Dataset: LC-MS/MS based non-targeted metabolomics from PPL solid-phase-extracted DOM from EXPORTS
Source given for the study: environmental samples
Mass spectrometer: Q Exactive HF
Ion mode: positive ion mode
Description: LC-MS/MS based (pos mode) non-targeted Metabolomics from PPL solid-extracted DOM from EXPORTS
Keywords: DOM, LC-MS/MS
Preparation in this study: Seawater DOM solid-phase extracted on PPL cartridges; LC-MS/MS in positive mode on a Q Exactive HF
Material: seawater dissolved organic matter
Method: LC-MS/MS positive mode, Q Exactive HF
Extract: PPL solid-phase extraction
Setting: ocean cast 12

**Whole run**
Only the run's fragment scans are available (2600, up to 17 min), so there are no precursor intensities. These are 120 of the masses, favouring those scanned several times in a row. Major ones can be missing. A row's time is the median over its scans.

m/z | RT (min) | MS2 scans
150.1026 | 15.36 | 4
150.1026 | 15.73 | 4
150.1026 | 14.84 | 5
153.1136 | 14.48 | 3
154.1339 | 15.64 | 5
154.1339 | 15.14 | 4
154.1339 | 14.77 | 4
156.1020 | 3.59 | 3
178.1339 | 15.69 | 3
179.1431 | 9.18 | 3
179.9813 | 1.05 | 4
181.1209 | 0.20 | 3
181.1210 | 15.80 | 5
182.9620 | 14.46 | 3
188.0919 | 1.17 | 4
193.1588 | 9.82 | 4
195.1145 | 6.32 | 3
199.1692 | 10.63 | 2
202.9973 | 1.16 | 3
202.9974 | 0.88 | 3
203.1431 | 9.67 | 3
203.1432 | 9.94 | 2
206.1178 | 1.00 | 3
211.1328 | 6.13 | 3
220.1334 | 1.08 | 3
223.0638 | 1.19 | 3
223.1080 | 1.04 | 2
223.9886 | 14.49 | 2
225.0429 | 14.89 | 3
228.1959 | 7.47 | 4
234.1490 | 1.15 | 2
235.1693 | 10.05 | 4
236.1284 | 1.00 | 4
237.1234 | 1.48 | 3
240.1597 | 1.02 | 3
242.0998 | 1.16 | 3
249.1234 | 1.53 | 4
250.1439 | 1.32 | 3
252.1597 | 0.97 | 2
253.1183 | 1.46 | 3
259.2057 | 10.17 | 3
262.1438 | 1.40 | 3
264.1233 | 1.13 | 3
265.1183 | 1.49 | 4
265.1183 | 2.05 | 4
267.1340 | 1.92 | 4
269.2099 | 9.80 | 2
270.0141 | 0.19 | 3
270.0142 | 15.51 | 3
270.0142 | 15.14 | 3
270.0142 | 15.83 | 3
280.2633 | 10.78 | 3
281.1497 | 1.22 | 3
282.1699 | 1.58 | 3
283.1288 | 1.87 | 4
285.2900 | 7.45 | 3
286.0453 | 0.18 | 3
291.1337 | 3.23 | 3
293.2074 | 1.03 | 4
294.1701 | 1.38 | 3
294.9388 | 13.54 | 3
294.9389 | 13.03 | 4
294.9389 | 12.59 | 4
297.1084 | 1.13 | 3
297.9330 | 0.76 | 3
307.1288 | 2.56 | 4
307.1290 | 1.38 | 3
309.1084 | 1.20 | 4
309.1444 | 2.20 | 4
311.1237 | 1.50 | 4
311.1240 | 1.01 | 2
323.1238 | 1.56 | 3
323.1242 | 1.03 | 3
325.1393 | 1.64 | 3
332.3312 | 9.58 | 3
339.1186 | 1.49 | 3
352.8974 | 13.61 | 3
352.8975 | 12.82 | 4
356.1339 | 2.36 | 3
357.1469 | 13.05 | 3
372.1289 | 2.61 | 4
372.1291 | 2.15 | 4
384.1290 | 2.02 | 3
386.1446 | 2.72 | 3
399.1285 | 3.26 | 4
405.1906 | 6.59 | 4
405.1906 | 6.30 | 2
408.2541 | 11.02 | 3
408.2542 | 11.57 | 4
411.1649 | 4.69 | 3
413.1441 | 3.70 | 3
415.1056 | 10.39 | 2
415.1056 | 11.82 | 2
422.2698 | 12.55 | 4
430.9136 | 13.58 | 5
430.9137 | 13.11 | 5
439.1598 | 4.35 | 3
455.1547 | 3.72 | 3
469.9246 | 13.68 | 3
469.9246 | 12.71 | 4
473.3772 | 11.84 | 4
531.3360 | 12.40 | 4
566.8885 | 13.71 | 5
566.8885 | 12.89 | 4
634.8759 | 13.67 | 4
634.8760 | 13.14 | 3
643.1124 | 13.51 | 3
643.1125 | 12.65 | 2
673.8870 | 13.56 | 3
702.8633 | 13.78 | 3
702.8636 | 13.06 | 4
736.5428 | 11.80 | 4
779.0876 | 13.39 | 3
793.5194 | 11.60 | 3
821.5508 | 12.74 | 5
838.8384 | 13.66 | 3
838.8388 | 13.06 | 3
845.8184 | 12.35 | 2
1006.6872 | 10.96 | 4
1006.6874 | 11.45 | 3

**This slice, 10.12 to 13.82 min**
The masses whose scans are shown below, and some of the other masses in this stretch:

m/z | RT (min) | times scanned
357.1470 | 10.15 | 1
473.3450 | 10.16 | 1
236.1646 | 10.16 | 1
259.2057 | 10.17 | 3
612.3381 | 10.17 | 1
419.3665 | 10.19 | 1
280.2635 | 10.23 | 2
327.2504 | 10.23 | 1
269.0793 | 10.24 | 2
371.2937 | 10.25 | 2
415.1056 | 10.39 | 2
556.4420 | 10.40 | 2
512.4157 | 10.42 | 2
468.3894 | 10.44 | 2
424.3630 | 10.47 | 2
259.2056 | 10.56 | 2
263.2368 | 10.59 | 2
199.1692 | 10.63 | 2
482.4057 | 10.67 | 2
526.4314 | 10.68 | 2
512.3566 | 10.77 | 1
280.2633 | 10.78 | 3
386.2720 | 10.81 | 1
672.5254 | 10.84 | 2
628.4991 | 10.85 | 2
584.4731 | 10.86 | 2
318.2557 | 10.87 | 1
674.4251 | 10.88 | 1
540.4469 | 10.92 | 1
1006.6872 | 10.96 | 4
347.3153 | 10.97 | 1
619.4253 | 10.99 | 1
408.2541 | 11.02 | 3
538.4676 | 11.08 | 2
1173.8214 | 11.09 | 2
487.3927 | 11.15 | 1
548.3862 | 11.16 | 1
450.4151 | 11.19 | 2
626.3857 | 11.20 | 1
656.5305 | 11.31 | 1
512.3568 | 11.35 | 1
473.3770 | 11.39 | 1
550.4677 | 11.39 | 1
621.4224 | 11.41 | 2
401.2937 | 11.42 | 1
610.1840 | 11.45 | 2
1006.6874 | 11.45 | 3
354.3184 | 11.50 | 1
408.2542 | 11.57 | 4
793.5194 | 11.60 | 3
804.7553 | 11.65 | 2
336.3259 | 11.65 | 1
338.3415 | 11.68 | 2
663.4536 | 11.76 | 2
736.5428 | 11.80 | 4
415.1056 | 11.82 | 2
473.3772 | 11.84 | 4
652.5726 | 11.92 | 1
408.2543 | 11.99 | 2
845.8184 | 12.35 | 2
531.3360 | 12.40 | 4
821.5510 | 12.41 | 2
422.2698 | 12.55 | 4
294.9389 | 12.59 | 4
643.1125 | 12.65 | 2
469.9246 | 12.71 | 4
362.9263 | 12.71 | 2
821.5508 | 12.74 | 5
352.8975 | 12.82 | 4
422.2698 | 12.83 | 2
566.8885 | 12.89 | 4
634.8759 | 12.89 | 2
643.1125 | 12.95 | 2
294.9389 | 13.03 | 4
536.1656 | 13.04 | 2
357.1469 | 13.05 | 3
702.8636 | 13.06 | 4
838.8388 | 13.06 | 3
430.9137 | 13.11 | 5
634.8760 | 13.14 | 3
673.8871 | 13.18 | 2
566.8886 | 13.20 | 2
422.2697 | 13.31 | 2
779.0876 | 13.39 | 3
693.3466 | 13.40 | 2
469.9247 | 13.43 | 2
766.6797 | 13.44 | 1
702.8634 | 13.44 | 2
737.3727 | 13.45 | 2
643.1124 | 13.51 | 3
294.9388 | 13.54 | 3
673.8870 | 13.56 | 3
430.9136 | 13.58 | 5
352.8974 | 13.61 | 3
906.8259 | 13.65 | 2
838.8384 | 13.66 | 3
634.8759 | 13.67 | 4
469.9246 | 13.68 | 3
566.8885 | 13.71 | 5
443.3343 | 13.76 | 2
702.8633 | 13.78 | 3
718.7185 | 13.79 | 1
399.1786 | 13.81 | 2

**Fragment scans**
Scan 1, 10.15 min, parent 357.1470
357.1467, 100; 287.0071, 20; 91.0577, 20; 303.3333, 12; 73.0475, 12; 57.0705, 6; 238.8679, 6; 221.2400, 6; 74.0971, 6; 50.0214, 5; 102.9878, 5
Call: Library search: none. No formula scored well. Fragments with one fitting formula: 74.0971 C4H12N+, 57.0705 C4H9+.

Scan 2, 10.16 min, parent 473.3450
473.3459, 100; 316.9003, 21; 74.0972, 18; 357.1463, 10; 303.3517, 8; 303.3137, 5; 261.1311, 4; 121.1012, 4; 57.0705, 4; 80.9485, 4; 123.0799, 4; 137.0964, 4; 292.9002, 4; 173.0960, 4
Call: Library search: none. No formula scored well. Fragments with one fitting formula: 137.0964 C9H13O+, 121.1012 C9H13+, 74.0972 C4H12N+, 57.0705 C4H9+.

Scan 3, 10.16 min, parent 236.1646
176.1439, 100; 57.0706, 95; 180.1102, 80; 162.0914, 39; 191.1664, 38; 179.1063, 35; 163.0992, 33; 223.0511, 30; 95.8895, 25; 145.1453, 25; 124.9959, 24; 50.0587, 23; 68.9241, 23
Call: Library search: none. No formula scored well. Neutral losses: C2H4O2 to 176.1439. Fragments with one fitting formula: 162.0914 C10H12NO+, 145.1453 C6H17N4+, 57.0706 C4H9+.

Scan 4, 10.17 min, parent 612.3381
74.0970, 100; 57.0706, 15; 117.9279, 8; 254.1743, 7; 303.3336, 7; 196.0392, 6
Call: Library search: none. No formula scored well. Fragments with one fitting formula: 74.0970 C4H12N+, 57.0706 C4H9+.

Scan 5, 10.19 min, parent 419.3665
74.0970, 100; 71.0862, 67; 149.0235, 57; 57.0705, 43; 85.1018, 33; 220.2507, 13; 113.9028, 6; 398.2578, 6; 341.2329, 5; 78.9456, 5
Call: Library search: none. No formula scored well. Fragments with one fitting formula: 85.1018 C6H13+, 74.0970 C4H12N+, 71.0862 C5H11+, 57.0705 C4H9+.

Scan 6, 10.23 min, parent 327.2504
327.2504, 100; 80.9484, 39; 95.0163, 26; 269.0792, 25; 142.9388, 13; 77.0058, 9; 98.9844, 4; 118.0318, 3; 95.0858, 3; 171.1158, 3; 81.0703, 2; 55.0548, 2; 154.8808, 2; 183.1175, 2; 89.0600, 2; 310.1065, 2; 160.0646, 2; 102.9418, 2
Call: The ion is C17H36NaO4+. This ion alone may not settle the call. Much of the strong signal is not assigned to this ion.

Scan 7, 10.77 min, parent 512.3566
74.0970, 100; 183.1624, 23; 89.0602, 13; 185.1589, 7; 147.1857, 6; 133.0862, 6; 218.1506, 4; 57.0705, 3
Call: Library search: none. Candidate ion formulas, none certain: C28H50NO7+ 0.10. Fragments with one fitting formula: 133.0862 C6H13O3+, 89.0602 C4H9O2+, 74.0970 C4H12N+.

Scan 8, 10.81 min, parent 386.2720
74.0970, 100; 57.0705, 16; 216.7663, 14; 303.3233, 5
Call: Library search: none. Candidate ion formulas, none certain: C21H40NO3S+ 0.52. If right, neutral C21H39NO3S, [M+H]+. Assuming C21H40NO3S+: fragment formulas: 74.0970 C4H12N+, 57.0705 C4H9+.

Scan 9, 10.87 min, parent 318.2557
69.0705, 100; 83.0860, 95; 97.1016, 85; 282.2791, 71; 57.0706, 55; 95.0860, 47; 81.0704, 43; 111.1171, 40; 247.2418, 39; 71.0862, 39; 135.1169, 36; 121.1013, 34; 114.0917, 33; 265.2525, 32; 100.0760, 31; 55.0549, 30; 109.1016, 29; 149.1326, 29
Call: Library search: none. No formula scored well. Neutral losses: HCl to 282.2791. Fragments with one fitting formula: 149.1326 C11H17+, 135.1169 C10H15+, 121.1013 C9H13+, 114.0917 C6H12NO+, 111.1171 C8H15+, 109.1016 C8H13+, 100.0760 C5H10NO+, 97.1016 C7H13+, 95.0860 C7H11+, 83.0860 C6H11+, 81.0704 C6H9+, 71.0862 C5H11+, 69.0705 C5H9+, 57.0706 C4H9+, 55.0549 C4H7+.

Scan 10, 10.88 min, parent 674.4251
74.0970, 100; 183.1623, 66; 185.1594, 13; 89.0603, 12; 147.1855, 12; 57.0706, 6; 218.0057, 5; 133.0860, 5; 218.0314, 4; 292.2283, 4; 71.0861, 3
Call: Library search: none. Candidate ion formulas, none certain: C38H60NO9+ 0.20. Fragments with one fitting formula: 89.0603 C4H9O2+, 74.0970 C4H12N+, 57.0706 C4H9+.

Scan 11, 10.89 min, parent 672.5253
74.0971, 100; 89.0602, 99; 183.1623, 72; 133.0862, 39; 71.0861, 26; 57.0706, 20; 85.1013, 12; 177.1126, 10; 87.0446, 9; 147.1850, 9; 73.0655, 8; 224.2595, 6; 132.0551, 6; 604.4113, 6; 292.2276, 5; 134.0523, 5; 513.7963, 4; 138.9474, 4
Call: Ion formula probably C34H74NO11+. Likely class: Organooxygen compounds.
Peaks: m/z 57.0706 C4H9+; m/z 71.0861 C5H11+; m/z 73.0655 C4H9O+; m/z 85.1013 C6H13+; m/z 87.0446 C4H7O2+; m/z 89.0602 C4H9O2+; m/z 133.0862 C6H13O3+; m/z 177.1126 C8H17O4+; m/z 292.2276 C18H30NO2+

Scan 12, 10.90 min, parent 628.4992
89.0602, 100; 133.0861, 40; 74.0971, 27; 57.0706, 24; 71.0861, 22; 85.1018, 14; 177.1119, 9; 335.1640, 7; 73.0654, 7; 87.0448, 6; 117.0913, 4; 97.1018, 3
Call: Ion formula probably C32H70NO10+. Likely class: Organooxygen compounds.
Peaks: m/z 57.0706 C4H9+; m/z 71.0861 C5H11+; m/z 73.0654 C4H9O+; m/z 85.1018 C6H13+; m/z 87.0448 C4H7O2+; m/z 89.0602 C4H9O2+; m/z 133.0861 C6H13O3+; m/z 177.1119 C8H17O4+

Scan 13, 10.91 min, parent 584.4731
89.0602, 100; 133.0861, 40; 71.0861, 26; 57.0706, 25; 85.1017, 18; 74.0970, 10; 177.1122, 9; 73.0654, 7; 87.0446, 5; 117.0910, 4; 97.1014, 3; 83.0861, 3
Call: [M+NH4]+ of C30H62O9; a weak lead is CCCCCCCCCCCCCCOCCOCCOCCOCCOCCOCCOCCOCCO or something close to it. Likely class: Organooxygen compounds.
Peaks: m/z 57.0706 C4H9+; m/z 71.0861 C5H11+; m/z 73.0654 C4H9O+; m/z 85.1017 C6H13+; m/z 87.0446 C4H7O2+; m/z 89.0602 C4H9O2+; m/z 133.0861 C6H13O3+; m/z 177.1122 C8H17O4+

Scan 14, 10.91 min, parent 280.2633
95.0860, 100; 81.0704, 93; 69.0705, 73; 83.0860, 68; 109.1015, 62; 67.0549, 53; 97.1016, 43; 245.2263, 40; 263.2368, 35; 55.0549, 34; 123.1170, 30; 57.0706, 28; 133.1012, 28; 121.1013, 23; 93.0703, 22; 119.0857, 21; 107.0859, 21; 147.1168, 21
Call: A weak lead: FA 18:2 amide, C18H33NO, [M+H]+.
Peaks: m/z 55.0549 C4H7+; m/z 57.0706 C4H9+; m/z 67.0549 C5H7+; m/z 69.0705 C5H9+; m/z 81.0704 C6H9+; m/z 83.0860 C6H11+; m/z 93.0703 C7H9+; m/z 95.0860 C7H11+; m/z 97.1016 C7H13+; m/z 107.0859 C8H11+; m/z 109.1015 C8H13+; m/z 119.0857 C9H11+; m/z 121.1013 C9H13+; m/z 123.1170 C9H15+; m/z 133.1012 C10H13+; m/z 147.1168 C11H15+; m/z 245.2263 C18H29+; m/z 263.2368 C18H31O+

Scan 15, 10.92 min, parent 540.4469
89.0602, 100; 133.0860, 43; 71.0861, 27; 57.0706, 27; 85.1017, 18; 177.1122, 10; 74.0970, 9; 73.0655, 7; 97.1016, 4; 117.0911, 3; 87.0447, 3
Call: [M+NH4]+ of C28H58O8; a weak lead is CCCCCCCCCCCCCCOCCOCCOCCOCCOCCOCCOCCO or something close to it.
Peaks: m/z 57.0706 C4H9+; m/z 71.0861 C5H11+; m/z 73.0655 C4H9O+; m/z 85.1017 C6H13+

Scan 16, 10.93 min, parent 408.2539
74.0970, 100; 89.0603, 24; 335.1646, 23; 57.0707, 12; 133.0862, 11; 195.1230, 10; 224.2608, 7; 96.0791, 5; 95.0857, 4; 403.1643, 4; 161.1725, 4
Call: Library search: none. No formula scored well. Fragments with one fitting formula: 133.0862 C6H13O3+, 89.0603 C4H9O2+, 74.0970 C4H12N+. Often a marker: 89.0603 (polyethylene glycol unit); isomers are possible.

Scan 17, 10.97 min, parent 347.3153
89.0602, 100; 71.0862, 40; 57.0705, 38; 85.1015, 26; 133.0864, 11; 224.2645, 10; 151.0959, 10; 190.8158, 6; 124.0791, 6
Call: [M+H]+ of C20H42O4; probably 2-[2-(2-tetradecoxyethoxy)ethoxy]ethanol, CCCCCCCCCCCCCCOCCOCCOCCO or a near isomer. Likely class: Organooxygen compounds.
Peaks: m/z 57.0705 C4H9+; m/z 71.0862 C5H11+; m/z 85.1015 C6H13+

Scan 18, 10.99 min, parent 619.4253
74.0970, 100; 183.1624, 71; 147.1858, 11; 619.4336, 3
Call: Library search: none. Candidate ion formulas, none certain: C42H55N2O2+ 0.36. Fragments with one fitting formula: 74.0970 C4H12N+.

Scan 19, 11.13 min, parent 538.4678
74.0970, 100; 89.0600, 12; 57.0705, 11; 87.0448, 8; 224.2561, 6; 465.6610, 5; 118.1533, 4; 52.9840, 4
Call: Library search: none. No formula scored well. Fragments with one fitting formula: 89.0600 C4H9O2+, 87.0448 C4H7O2+, 74.0970 C4H12N+, 57.0705 C4H9+.

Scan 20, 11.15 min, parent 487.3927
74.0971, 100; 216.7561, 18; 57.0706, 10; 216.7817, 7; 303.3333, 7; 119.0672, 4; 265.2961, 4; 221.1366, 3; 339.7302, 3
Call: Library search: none. Candidate ion formulas, none certain: C27H55N2O3S+ 0.11. Fragments with one fitting formula: 74.0971 C4H12N+.

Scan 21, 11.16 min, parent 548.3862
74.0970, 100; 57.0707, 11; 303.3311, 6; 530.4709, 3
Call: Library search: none. Candidate ion formulas, none certain: C32H55NO4P+ 0.21. Fragments with one fitting formula: 74.0970 C4H12N+.

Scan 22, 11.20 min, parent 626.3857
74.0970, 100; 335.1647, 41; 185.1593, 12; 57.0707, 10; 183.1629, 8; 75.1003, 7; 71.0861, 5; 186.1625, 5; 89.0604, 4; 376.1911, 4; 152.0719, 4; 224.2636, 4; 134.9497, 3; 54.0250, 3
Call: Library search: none. No formula scored well. Fragments with one fitting formula: 74.0970 C4H12N+, 71.0861 C5H11+.

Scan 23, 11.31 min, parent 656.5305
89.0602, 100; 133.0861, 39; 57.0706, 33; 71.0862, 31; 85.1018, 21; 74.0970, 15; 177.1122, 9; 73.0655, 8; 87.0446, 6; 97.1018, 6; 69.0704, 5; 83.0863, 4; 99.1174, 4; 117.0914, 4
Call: [M+NH4]+ of C34H70O10; probably CCCCCCCCCCCCCCCCOCCOCCOCCOCCOCCOCCOCCOCCOCCO or a near isomer. Likely class: Organooxygen compounds.
Peaks: m/z 57.0706 C4H9+; m/z 69.0704 C5H9+; m/z 71.0862 C5H11+; m/z 73.0655 C4H9O+; m/z 83.0863 C6H11+; m/z 85.1018 C6H13+; m/z 87.0446 C4H7O2+; m/z 97.1018 C7H13+

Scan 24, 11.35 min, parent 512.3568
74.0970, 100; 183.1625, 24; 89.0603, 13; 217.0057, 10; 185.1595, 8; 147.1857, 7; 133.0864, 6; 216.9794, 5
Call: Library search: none. No formula scored well. Fragments with one fitting formula: 133.0864 C6H13O3+, 89.0603 C4H9O2+, 74.0970 C4H12N+.

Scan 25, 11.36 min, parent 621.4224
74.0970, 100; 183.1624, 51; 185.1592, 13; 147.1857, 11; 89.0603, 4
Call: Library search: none. Candidate ion formulas, none certain: C33H57N4O7+ 0.18. Fragments with one fitting formula: 74.0970 C4H12N+.

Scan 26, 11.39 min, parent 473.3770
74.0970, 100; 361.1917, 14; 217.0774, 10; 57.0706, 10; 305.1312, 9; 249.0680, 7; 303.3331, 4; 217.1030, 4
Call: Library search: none. Candidate ion formulas, none certain: C26H53N2O3S+ 0.11. Fragments with one fitting formula: 74.0970 C4H12N+.

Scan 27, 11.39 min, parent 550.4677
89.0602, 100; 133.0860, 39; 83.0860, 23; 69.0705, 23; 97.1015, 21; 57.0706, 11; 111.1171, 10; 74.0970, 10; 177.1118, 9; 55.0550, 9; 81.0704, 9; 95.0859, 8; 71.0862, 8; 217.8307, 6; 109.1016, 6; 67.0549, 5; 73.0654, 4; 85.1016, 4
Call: [M+NH4]+ of C30H60O7; a weak lead is CCCCCCCCC=CCCCCCCCCOCCOCCOCCOCCOCCOCCO or something close to it. Likely class: Organooxygen compounds.
Peaks: m/z 55.0550 C4H7+; m/z 57.0706 C4H9+; m/z 67.0549 C5H7+; m/z 69.0705 C5H9+; m/z 71.0862 C5H11+; m/z 73.0654 C4H9O+; m/z 81.0704 C6H9+; m/z 83.0860 C6H11+; m/z 85.1016 C6H13+; m/z 95.0859 C7H11+; m/z 97.1015 C7H13+; m/z 109.1016 C8H13+; m/z 111.1171 C8H15+

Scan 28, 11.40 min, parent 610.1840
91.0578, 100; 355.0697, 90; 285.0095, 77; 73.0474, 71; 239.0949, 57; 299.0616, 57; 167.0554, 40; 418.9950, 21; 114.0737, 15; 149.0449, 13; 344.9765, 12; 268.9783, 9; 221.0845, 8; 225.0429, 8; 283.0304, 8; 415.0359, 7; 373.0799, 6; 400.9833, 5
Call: Reads as siloxane background ion.

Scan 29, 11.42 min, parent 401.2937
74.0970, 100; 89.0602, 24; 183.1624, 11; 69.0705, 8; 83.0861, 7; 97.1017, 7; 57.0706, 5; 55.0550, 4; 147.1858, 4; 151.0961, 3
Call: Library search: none. No formula scored well. Fragments with one fitting formula: 97.1017 C7H13+, 89.0602 C4H9O2+, 83.0861 C6H11+, 74.0970 C4H12N+, 69.0705 C5H9+, 57.0706 C4H9+. Often a marker: 89.0602 (polyethylene glycol unit); isomers are possible.

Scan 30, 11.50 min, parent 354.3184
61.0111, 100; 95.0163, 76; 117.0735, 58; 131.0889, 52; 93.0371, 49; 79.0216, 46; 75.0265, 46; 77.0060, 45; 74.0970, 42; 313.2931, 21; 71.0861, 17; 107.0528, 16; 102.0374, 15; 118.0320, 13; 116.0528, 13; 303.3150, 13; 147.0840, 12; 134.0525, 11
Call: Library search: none. No formula scored well. Fragments with one fitting formula: 74.0970 C4H12N+, 71.0861 C5H11+.

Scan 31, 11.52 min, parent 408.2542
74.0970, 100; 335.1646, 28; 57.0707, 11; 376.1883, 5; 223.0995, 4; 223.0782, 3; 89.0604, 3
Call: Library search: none. Candidate ion formulas, none certain: C26H34NO3+ 0.61. If right, neutral C26H33NO3, [M+H]+. Assuming C26H34NO3+: fragments: 335.1646 C22H23O3+, 74.0970 C4H12N+, 57.0707 C4H9+.

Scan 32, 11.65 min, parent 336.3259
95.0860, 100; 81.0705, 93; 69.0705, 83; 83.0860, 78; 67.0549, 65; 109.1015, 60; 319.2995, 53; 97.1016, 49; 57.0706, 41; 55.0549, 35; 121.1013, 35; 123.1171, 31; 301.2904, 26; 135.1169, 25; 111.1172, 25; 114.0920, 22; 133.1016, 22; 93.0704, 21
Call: A weak lead: FA 22:2 amide, C22H41NO, [M+H]+.
Peaks: m/z 55.0549 C4H7+; m/z 57.0706 C4H9+; m/z 67.0549 C5H7+; m/z 69.0705 C5H9+; m/z 81.0705 C6H9+; m/z 83.0860 C6H11+; m/z 93.0704 C7H9+; m/z 95.0860 C7H11+; m/z 97.1016 C7H13+; m/z 109.1015 C8H13+; m/z 111.1172 C8H15+; m/z 114.0920 C6H12NO+; m/z 121.1013 C9H13+; m/z 123.1171 C9H15+; m/z 133.1016 C10H13+; m/z 135.1169 C10H15+; m/z 301.2904 C22H37+; m/z 319.2995 C22H39O+

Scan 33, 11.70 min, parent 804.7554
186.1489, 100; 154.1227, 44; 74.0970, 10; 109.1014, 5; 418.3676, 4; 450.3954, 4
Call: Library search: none. No formula scored well. Fragments with one fitting formula: 154.1227 C9H16NO+, 109.1014 C8H13+, 74.0970 C4H12N+.

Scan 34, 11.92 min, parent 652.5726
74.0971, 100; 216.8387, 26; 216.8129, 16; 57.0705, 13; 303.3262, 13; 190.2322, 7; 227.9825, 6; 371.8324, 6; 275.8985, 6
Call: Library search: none. No formula scored well. Fragments with one fitting formula: 74.0971 C4H12N+, 57.0705 C4H9+.

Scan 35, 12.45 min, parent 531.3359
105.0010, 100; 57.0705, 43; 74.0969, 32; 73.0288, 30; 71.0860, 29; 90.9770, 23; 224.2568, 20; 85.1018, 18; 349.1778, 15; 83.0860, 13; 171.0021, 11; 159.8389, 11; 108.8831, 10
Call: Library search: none. No formula scored well. Fragments with one fitting formula: 85.1018 C6H13+, 83.0860 C6H11+, 74.0969 C4H12N+, 73.0288 C3H5O2+, 71.0860 C5H11+, 57.0705 C4H9+.

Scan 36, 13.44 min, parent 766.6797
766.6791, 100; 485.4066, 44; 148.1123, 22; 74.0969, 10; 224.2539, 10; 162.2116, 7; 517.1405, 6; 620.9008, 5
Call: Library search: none. No formula scored well. Fragments with one fitting formula: 148.1123 C10H14N+, 74.0969 C4H12N+.

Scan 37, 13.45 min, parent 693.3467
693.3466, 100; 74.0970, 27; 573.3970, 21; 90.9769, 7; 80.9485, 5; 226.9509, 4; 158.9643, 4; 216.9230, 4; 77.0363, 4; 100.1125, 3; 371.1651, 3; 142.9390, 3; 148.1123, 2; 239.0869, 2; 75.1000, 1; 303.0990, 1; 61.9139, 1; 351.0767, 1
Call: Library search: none. No formula scored well. Fragments with one fitting formula: 148.1123 C10H14N+, 100.1125 C6H14N+, 74.0970 C4H12N+.

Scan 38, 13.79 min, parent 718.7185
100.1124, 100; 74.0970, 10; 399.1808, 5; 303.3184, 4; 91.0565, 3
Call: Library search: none. Candidate ion formulas, none certain: C46H92N3O2+ 0.31. Fragments with one fitting formula: 100.1124 C6H14N+, 74.0970 C4H12N+.

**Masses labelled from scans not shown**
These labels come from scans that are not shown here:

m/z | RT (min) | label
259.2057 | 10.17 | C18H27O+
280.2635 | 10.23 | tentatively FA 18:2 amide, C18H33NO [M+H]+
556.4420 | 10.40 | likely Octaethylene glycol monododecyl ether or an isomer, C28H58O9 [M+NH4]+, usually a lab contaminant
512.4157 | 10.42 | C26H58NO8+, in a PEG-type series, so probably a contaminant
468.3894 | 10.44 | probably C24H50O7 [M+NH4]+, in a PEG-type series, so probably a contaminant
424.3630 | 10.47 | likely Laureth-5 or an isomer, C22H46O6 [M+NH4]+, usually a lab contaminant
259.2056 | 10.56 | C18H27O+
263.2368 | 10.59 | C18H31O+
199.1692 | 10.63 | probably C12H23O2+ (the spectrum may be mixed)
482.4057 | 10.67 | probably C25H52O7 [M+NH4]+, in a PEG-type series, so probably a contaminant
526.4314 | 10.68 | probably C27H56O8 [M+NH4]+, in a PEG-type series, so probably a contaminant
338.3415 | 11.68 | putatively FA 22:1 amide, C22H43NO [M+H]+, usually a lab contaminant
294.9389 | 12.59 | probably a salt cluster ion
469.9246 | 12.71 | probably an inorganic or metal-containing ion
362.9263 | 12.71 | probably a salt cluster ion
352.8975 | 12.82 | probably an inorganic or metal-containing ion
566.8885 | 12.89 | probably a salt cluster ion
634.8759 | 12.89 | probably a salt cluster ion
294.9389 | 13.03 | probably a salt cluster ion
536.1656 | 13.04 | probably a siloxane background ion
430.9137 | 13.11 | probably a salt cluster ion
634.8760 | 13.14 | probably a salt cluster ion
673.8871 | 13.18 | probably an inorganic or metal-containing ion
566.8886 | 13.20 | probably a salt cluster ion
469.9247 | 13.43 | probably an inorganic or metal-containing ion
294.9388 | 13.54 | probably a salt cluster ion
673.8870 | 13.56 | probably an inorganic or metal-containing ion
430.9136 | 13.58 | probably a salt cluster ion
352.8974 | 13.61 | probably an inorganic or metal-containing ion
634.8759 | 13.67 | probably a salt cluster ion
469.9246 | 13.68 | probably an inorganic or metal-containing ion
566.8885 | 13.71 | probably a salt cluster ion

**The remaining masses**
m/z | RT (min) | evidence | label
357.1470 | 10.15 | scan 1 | unassigned
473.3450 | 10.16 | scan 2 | unassigned
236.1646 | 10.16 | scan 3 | unassigned
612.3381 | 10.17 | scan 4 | unassigned
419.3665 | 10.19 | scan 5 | unassigned
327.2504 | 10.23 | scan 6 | probably C17H36NaO4+ (the spectrum may be mixed)
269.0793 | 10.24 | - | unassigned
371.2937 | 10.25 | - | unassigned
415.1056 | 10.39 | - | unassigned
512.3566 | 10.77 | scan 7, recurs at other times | unassigned (perhaps background, or a peak's tail)
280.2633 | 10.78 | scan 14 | tentatively FA 18:2 amide, C18H33NO [M+H]+
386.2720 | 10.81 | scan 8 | unassigned
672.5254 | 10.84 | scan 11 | tentatively C34H74NO11+, in a PEG-type series, so probably a contaminant
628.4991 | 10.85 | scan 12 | tentatively C32H70NO10+, in a PEG-type series, so probably a contaminant
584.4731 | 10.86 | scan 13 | tentatively CCCCCCCCCCCCCCOCCOCCOCCOCCOCCOCCOCCOCCO or an isomer, C30H62O9 [M+NH4]+, usually a lab contaminant
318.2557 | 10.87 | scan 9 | unassigned
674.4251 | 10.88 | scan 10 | unassigned
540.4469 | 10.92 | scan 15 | tentatively CCCCCCCCCCCCCCOCCOCCOCCOCCOCCOCCOCCO or an isomer, C28H58O8 [M+NH4]+, usually a lab contaminant
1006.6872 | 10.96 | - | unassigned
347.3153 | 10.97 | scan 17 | likely 2-[2-(2-tetradecoxyethoxy)ethoxy]ethanol or an isomer, C20H42O4 [M+H]+, usually a lab contaminant
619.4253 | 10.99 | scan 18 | unassigned
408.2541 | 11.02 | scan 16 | unassigned
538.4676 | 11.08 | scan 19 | unassigned
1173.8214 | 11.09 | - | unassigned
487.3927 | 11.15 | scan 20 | unassigned
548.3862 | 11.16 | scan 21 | unassigned
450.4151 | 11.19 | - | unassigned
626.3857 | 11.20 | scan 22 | unassigned
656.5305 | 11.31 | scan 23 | likely CCCCCCCCCCCCCCCCOCCOCCOCCOCCOCCOCCOCCOCCOCCO or an isomer, C34H70O10 [M+NH4]+, usually a lab contaminant
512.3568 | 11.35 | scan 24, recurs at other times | unassigned (perhaps background, or a peak's tail)
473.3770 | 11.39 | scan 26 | unassigned
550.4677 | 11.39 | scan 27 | tentatively CCCCCCCCC=CCCCCCCCCOCCOCCOCCOCCOCCOCCO or an isomer, C30H60O7 [M+NH4]+, usually a lab contaminant
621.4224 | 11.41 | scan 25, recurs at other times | unassigned (perhaps background, or a peak's tail)
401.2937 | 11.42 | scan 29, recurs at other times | unassigned (perhaps background, or a peak's tail)
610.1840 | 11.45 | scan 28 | probably a siloxane background ion
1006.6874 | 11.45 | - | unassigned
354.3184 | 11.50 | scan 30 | unassigned
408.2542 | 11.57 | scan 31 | unassigned
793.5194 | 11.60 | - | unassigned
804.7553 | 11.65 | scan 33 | unassigned
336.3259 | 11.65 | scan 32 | tentatively FA 22:2 amide, C22H41NO [M+H]+, usually a lab contaminant
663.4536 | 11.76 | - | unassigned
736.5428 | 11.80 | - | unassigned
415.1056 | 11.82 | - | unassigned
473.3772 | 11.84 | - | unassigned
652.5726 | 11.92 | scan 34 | unassigned
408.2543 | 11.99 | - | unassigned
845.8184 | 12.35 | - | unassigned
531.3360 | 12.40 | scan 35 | unassigned
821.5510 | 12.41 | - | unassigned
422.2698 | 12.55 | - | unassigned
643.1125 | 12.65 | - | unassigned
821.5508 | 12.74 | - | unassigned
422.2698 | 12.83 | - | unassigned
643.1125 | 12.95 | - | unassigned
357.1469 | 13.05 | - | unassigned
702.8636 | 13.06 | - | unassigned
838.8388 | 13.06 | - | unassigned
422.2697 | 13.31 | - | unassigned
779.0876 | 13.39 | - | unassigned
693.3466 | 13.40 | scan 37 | unassigned
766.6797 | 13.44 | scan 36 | unassigned
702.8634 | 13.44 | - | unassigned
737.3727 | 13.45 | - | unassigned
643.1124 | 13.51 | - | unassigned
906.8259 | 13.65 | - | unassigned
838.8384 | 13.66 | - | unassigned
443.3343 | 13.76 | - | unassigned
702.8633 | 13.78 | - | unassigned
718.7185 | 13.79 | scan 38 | unassigned
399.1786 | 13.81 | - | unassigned